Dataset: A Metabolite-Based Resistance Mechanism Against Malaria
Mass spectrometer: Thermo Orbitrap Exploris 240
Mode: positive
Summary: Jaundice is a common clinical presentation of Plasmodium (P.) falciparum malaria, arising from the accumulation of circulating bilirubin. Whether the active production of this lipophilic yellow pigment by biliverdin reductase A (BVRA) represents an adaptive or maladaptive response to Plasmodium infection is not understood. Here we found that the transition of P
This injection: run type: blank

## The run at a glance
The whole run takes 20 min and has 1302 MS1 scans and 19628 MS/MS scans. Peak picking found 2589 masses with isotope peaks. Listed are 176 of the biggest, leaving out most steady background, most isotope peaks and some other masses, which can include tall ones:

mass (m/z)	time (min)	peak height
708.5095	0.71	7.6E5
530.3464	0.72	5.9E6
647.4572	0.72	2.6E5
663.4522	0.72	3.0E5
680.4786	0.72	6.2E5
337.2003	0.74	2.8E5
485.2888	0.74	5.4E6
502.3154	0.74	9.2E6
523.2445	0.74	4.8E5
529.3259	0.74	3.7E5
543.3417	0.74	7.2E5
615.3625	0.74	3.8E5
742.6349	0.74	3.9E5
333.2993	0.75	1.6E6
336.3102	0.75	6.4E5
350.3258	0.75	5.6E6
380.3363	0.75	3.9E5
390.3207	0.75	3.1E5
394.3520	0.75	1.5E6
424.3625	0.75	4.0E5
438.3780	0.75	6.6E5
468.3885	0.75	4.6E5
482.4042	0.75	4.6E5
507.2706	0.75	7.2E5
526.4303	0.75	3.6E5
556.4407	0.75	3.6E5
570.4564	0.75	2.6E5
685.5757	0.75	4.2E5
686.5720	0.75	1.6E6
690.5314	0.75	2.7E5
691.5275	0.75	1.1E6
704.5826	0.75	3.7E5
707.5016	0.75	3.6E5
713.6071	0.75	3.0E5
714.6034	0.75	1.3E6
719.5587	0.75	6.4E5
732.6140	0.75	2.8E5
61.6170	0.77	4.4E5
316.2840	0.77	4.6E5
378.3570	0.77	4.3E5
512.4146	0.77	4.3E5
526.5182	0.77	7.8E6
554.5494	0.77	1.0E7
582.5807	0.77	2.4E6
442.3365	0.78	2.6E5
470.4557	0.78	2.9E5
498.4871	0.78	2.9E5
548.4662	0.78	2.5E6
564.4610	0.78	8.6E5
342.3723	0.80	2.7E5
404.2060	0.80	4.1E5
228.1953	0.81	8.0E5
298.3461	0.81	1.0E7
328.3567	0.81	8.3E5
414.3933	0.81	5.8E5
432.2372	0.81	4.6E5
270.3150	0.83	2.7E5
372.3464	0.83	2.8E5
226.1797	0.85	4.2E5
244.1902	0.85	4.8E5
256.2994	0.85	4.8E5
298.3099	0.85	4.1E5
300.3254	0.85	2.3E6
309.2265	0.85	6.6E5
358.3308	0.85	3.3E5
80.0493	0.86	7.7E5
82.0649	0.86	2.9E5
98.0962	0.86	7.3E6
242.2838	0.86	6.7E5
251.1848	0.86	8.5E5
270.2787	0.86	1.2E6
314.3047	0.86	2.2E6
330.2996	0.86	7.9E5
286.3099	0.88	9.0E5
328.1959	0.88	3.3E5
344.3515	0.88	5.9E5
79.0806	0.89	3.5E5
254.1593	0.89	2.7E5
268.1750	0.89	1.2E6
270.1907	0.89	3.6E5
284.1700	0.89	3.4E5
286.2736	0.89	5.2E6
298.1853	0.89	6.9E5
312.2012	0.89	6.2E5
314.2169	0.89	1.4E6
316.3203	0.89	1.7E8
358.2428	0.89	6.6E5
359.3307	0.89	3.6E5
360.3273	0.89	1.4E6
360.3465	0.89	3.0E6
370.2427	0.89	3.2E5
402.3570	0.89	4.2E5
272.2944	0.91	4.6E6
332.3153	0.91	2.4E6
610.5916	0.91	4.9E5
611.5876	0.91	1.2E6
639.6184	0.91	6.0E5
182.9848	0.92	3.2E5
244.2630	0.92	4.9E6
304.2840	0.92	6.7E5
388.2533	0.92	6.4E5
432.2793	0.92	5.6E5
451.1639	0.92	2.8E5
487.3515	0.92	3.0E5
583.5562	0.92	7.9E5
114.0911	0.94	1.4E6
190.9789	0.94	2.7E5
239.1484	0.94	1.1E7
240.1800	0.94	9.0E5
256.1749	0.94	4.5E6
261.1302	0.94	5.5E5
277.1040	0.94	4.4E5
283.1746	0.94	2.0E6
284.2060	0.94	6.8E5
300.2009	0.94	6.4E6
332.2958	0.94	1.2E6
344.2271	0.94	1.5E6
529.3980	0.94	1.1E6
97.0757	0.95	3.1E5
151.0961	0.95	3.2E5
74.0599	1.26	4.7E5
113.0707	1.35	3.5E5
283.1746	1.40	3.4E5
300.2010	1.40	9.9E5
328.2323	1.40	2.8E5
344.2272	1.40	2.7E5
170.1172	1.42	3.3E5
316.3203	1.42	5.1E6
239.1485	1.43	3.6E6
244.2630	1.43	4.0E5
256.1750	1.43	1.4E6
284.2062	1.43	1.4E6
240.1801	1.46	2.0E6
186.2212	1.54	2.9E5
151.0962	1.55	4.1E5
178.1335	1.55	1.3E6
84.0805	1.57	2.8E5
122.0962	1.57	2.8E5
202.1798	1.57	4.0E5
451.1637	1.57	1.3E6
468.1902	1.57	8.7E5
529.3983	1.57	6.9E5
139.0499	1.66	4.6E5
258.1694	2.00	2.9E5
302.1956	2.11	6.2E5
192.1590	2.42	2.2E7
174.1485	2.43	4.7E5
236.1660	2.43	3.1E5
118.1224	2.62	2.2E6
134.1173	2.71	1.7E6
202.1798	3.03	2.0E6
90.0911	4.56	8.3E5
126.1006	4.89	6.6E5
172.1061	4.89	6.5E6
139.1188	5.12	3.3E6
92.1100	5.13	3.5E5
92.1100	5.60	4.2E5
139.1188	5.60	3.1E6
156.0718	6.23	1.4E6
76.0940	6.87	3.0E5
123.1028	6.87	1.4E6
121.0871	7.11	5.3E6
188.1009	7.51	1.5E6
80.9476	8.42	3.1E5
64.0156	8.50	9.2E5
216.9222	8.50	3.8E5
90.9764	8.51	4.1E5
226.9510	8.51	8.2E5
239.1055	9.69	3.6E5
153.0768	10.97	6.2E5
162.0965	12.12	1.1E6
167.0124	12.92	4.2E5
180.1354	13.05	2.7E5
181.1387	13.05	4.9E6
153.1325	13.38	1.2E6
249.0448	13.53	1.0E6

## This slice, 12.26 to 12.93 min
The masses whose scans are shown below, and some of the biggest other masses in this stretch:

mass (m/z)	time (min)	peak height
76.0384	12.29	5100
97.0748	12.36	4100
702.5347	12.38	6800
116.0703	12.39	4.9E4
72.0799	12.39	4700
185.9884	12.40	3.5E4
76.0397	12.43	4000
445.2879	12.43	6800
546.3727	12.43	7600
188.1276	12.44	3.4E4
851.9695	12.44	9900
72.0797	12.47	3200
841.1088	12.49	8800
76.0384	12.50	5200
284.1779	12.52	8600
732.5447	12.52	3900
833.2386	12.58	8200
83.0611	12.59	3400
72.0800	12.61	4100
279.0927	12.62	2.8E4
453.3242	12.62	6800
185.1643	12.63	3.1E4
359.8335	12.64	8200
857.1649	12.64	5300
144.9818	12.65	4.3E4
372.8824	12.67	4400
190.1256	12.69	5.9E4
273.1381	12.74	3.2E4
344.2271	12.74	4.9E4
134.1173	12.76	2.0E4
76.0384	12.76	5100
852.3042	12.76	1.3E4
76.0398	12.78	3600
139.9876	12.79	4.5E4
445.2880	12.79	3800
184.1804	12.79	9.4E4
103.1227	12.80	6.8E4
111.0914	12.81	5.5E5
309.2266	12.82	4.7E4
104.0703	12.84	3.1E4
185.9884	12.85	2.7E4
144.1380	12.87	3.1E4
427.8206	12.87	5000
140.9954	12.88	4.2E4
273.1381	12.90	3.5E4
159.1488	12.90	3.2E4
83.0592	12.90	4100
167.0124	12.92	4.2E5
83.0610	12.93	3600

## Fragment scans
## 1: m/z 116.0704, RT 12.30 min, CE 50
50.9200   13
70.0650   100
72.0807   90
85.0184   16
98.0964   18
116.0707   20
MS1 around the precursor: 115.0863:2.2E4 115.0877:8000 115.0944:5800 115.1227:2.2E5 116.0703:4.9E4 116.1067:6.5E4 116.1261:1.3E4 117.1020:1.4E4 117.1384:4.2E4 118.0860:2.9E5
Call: Mass differences fit CO2 to 72.0807, CH2O2 to 70.0650. Ion C5H10NO2+, likely [M+H]+ of C5H9NO2; structure open. Estimated probability 0.79. The spectrum may be mixed.

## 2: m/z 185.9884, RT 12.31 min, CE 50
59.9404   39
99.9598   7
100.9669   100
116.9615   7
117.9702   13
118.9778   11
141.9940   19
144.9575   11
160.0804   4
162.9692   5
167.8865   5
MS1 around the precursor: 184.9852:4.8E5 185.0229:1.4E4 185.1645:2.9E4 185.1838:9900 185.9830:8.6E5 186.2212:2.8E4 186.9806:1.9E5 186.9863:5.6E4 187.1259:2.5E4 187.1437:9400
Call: Reads as inorganic or metal-containing ion. Estimated probability 0.80. The spectrum may be mixed.

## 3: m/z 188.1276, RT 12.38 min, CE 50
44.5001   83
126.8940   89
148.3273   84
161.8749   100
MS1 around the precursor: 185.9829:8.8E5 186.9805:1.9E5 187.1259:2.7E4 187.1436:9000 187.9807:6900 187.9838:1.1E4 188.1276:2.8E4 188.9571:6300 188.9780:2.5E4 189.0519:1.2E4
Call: The ion is C9H18NO3+. This scan alone may not settle the call. Some main peaks are unassigned, so the spectrum may be mixed.

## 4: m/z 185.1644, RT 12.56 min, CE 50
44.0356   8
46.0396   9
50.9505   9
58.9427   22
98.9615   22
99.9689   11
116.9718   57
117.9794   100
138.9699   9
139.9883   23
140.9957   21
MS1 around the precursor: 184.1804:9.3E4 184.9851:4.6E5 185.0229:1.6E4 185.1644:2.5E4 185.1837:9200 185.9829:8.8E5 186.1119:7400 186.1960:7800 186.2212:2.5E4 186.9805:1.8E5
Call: Ion formula probably C10H21N2O+. This ion alone may not settle the call. Some main peaks are unassigned, so the spectrum may be mixed. The spectrum may be mixed.

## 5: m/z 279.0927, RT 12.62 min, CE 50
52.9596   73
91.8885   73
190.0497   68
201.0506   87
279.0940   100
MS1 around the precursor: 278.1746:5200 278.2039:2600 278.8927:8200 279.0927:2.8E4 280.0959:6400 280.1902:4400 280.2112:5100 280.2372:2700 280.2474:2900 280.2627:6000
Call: Ion formula probably C18H16OP+. Some main peaks are unassigned, so the spectrum may be mixed.

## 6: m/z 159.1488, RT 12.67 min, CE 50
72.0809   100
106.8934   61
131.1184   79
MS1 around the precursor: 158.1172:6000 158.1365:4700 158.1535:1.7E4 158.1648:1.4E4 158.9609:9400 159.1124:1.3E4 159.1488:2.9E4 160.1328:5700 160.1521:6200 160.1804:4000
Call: The ion is C8H19N2O+. Estimated probability 0.99.

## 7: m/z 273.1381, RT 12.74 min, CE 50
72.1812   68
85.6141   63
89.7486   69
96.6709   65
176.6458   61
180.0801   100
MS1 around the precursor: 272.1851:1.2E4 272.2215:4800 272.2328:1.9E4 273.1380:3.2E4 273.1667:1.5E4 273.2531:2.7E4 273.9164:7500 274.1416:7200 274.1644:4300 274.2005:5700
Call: The ion is C19H17N2+. This scan alone may not settle the call. Some main peaks are unassigned, so the spectrum may be mixed. The spectrum may be mixed.

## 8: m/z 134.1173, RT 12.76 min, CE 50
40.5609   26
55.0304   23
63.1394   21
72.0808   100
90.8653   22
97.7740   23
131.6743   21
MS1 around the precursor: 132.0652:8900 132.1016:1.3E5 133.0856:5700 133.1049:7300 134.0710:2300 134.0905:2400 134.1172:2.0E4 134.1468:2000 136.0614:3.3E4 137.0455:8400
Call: Ion C6H16NO2+, likely [M+H]+ of C6H15NO2; structure open. Some main peaks are unassigned, so the spectrum may be mixed.

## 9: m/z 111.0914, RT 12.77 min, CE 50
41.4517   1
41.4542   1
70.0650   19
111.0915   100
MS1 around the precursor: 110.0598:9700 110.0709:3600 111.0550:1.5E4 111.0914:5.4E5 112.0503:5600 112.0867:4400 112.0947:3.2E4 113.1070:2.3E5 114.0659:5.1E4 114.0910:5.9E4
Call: The ion is C6H11N2+. This scan alone may not settle the call. Estimated probability 0.97.

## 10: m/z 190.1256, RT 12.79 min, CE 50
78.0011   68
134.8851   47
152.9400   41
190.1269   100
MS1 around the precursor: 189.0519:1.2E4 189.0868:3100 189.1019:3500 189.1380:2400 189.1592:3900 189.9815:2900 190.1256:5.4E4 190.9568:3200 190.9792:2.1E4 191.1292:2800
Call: The ion is C9H20NOS+. This scan alone may not settle the call.

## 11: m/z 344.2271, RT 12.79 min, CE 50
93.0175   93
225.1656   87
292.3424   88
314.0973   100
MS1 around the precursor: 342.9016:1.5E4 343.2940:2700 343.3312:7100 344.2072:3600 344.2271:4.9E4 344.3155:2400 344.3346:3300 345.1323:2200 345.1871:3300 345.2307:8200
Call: Ion formula probably C14H34NO8+. This scan alone may not settle the call. Some main peaks are unassigned, so the spectrum may be mixed.

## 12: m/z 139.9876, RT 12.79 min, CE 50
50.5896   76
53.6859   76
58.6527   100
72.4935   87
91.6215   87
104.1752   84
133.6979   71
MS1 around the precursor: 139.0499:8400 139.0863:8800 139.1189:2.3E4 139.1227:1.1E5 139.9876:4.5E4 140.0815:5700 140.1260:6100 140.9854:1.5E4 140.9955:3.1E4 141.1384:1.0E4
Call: Reads as inorganic or metal-containing ion. This scan alone may not settle the call. Estimated probability 0.78.

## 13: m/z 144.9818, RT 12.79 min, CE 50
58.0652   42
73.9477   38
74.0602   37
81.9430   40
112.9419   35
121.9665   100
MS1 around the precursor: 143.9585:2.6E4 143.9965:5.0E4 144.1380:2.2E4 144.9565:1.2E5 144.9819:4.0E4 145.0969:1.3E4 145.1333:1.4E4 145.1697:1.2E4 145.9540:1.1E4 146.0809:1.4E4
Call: Reads as inorganic or metal-containing ion. Estimated probability 0.65. The spectrum may be mixed.

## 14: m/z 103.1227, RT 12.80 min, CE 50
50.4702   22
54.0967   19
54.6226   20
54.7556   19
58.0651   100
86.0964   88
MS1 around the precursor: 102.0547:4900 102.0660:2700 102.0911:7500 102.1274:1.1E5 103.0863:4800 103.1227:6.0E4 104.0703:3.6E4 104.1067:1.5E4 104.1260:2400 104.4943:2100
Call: Mass differences fit NH3 to 86.0964, C2H7N to 58.0651. Ion C5H15N2+, likely [M+H]+ of C5H14N2; structure open. Estimated probability 0.99. Likely class: Organonitrogen compounds.
Ranked candidates for C5H14N2 [M+H]+:
- Dimethylaminopropylamine, CN(C)CCCN 0.43
- N'-ethylpropane-1,3-diamine, CCNCCCN 0.05
- something else 0.52

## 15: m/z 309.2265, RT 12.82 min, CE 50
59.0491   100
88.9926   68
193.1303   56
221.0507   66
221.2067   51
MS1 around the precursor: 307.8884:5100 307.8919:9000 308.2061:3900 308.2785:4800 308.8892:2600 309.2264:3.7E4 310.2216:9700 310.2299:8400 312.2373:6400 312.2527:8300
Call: The ion is C15H33O6+. This scan alone may not settle the call. Some main peaks are unassigned, so the spectrum may be mixed.

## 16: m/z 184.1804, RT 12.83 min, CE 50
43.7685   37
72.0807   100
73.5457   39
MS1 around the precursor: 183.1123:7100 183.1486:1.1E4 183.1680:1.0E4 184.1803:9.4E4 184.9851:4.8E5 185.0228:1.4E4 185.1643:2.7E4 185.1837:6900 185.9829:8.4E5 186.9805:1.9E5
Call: Ion C10H22N3+, likely [M+H]+ of C10H21N3; structure open. This scan alone may not settle the call. Estimated probability 0.85.
Ranked candidates for C10H21N3 [M+H]+:
- N'-(3,4,5,6-tetrahydro-2H-azepin-7-yl)butane-1,4-diamine, NCCCCNC1=NCCCCC1 0.18
- something else 0.82

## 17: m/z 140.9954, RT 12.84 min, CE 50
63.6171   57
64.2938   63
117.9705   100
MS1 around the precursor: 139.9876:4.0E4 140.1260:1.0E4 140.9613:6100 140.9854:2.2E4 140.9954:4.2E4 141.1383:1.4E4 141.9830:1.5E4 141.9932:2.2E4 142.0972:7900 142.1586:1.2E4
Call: Reads as inorganic or metal-containing ion. This scan alone may not settle the call. Estimated probability 0.78. The spectrum may be mixed.

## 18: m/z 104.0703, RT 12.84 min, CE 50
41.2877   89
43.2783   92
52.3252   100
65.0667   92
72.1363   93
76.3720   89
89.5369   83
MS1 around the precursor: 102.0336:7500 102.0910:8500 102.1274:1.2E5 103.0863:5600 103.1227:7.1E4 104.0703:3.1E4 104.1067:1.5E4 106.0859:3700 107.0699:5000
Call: The ion is C4H10NO2+. This scan alone may not settle the call. Some main peaks are unassigned, so the spectrum may be mixed.

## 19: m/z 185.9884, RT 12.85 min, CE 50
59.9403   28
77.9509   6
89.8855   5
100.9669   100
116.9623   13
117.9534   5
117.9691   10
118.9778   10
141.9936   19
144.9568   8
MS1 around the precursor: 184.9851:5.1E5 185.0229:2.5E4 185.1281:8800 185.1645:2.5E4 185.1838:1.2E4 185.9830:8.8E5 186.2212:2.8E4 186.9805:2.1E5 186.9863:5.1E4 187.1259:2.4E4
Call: Reads as inorganic or metal-containing ion. Estimated probability 0.80. The spectrum may be mixed.

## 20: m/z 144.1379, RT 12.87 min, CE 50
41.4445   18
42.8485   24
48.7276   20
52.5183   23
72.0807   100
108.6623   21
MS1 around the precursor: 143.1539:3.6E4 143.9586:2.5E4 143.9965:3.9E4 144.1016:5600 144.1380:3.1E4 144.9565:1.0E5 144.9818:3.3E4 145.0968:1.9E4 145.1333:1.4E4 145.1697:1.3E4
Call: The ion is C8H18NO+. This scan alone may not settle the call. Some main peaks are unassigned, so the spectrum may be mixed. The spectrum may be mixed.

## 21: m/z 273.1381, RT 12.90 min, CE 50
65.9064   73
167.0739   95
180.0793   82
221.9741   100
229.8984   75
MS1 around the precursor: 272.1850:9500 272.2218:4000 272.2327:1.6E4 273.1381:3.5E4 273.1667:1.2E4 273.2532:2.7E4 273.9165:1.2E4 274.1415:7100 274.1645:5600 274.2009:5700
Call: The ion is C19H17N2+. This scan alone may not settle the call. Some main peaks are unassigned, so the spectrum may be mixed. The spectrum may be mixed.

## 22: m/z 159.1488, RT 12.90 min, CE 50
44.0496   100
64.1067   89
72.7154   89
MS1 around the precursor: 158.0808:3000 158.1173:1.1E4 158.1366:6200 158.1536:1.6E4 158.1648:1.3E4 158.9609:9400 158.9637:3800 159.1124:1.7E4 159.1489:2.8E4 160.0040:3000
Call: The ion is C8H19N2O+. This ion alone may not settle the call. Some main peaks are unassigned, so the spectrum may be mixed. The spectrum may be mixed.

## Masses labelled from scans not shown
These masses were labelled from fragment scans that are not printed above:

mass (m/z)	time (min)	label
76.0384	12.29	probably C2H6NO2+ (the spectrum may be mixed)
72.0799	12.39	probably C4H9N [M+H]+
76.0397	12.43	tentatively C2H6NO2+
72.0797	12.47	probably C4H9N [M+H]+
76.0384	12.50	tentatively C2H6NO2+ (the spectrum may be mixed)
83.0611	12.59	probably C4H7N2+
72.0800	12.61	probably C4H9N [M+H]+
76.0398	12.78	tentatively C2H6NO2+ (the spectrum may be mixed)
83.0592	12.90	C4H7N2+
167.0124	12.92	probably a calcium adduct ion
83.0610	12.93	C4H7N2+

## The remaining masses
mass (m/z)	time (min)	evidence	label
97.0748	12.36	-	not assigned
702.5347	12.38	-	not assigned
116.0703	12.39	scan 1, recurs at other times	probably C5H9NO2 [M+H]+ (the spectrum may be mixed) (perhaps background, or a peak's tail)
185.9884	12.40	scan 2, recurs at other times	probably an inorganic or metal-containing ion (perhaps background, or a peak's tail)
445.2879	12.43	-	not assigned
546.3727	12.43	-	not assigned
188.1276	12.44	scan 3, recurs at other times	probably C9H18NO3+ (the spectrum may be mixed) (perhaps background, or a peak's tail)
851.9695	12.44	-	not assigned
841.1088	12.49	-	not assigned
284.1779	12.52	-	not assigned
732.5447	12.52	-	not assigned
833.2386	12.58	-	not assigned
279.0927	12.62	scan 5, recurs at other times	tentatively C18H16OP+ (the spectrum may be mixed) (perhaps background, or a peak's tail)
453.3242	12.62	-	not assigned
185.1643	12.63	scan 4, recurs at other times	tentatively C10H21N2O+ (the spectrum may be mixed) (perhaps background, or a peak's tail)
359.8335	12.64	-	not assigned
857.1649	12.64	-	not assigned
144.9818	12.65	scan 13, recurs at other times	probably an inorganic or metal-containing ion (perhaps background, or a peak's tail)
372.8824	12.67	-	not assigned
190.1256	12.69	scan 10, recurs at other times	probably C9H20NOS+ (perhaps background, or a peak's tail)
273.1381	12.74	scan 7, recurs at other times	probably C19H17N2+ (the spectrum may be mixed) (perhaps background, or a peak's tail)
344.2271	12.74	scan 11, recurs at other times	tentatively C14H34NO8+ (the spectrum may be mixed) (perhaps background, or a peak's tail)
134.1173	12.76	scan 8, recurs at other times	probably C6H15NO2 [M+H]+ (the spectrum may be mixed) (perhaps background, or a peak's tail)
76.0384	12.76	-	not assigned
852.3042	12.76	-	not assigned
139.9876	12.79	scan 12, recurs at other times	probably an inorganic or metal-containing ion (perhaps background, or a peak's tail)
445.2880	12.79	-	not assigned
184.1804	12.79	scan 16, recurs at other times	probably C10H21N3 [M+H]+ (perhaps background, or a peak's tail)
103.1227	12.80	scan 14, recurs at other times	probably C5H14N2 [M+H]+ (perhaps background, or a peak's tail)
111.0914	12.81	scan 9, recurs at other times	probably C6H11N2+ (perhaps background, or a peak's tail)
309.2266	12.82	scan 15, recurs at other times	probably C15H33O6+ (the spectrum may be mixed) (perhaps background, or a peak's tail)
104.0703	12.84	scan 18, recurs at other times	probably C4H10NO2+ (the spectrum may be mixed) (perhaps background, or a peak's tail)
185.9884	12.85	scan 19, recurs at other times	probably an inorganic or metal-containing ion (perhaps background, or a peak's tail)
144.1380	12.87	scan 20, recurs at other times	probably C8H18NO+ (the spectrum may be mixed) (perhaps background, or a peak's tail)
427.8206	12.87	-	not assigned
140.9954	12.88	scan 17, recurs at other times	probably an inorganic or metal-containing ion (perhaps background, or a peak's tail)
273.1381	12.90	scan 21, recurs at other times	probably C19H17N2+ (the spectrum may be mixed) (perhaps background, or a peak's tail)
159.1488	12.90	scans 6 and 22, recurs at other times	C8H19N2O+ (perhaps background, or a peak's tail)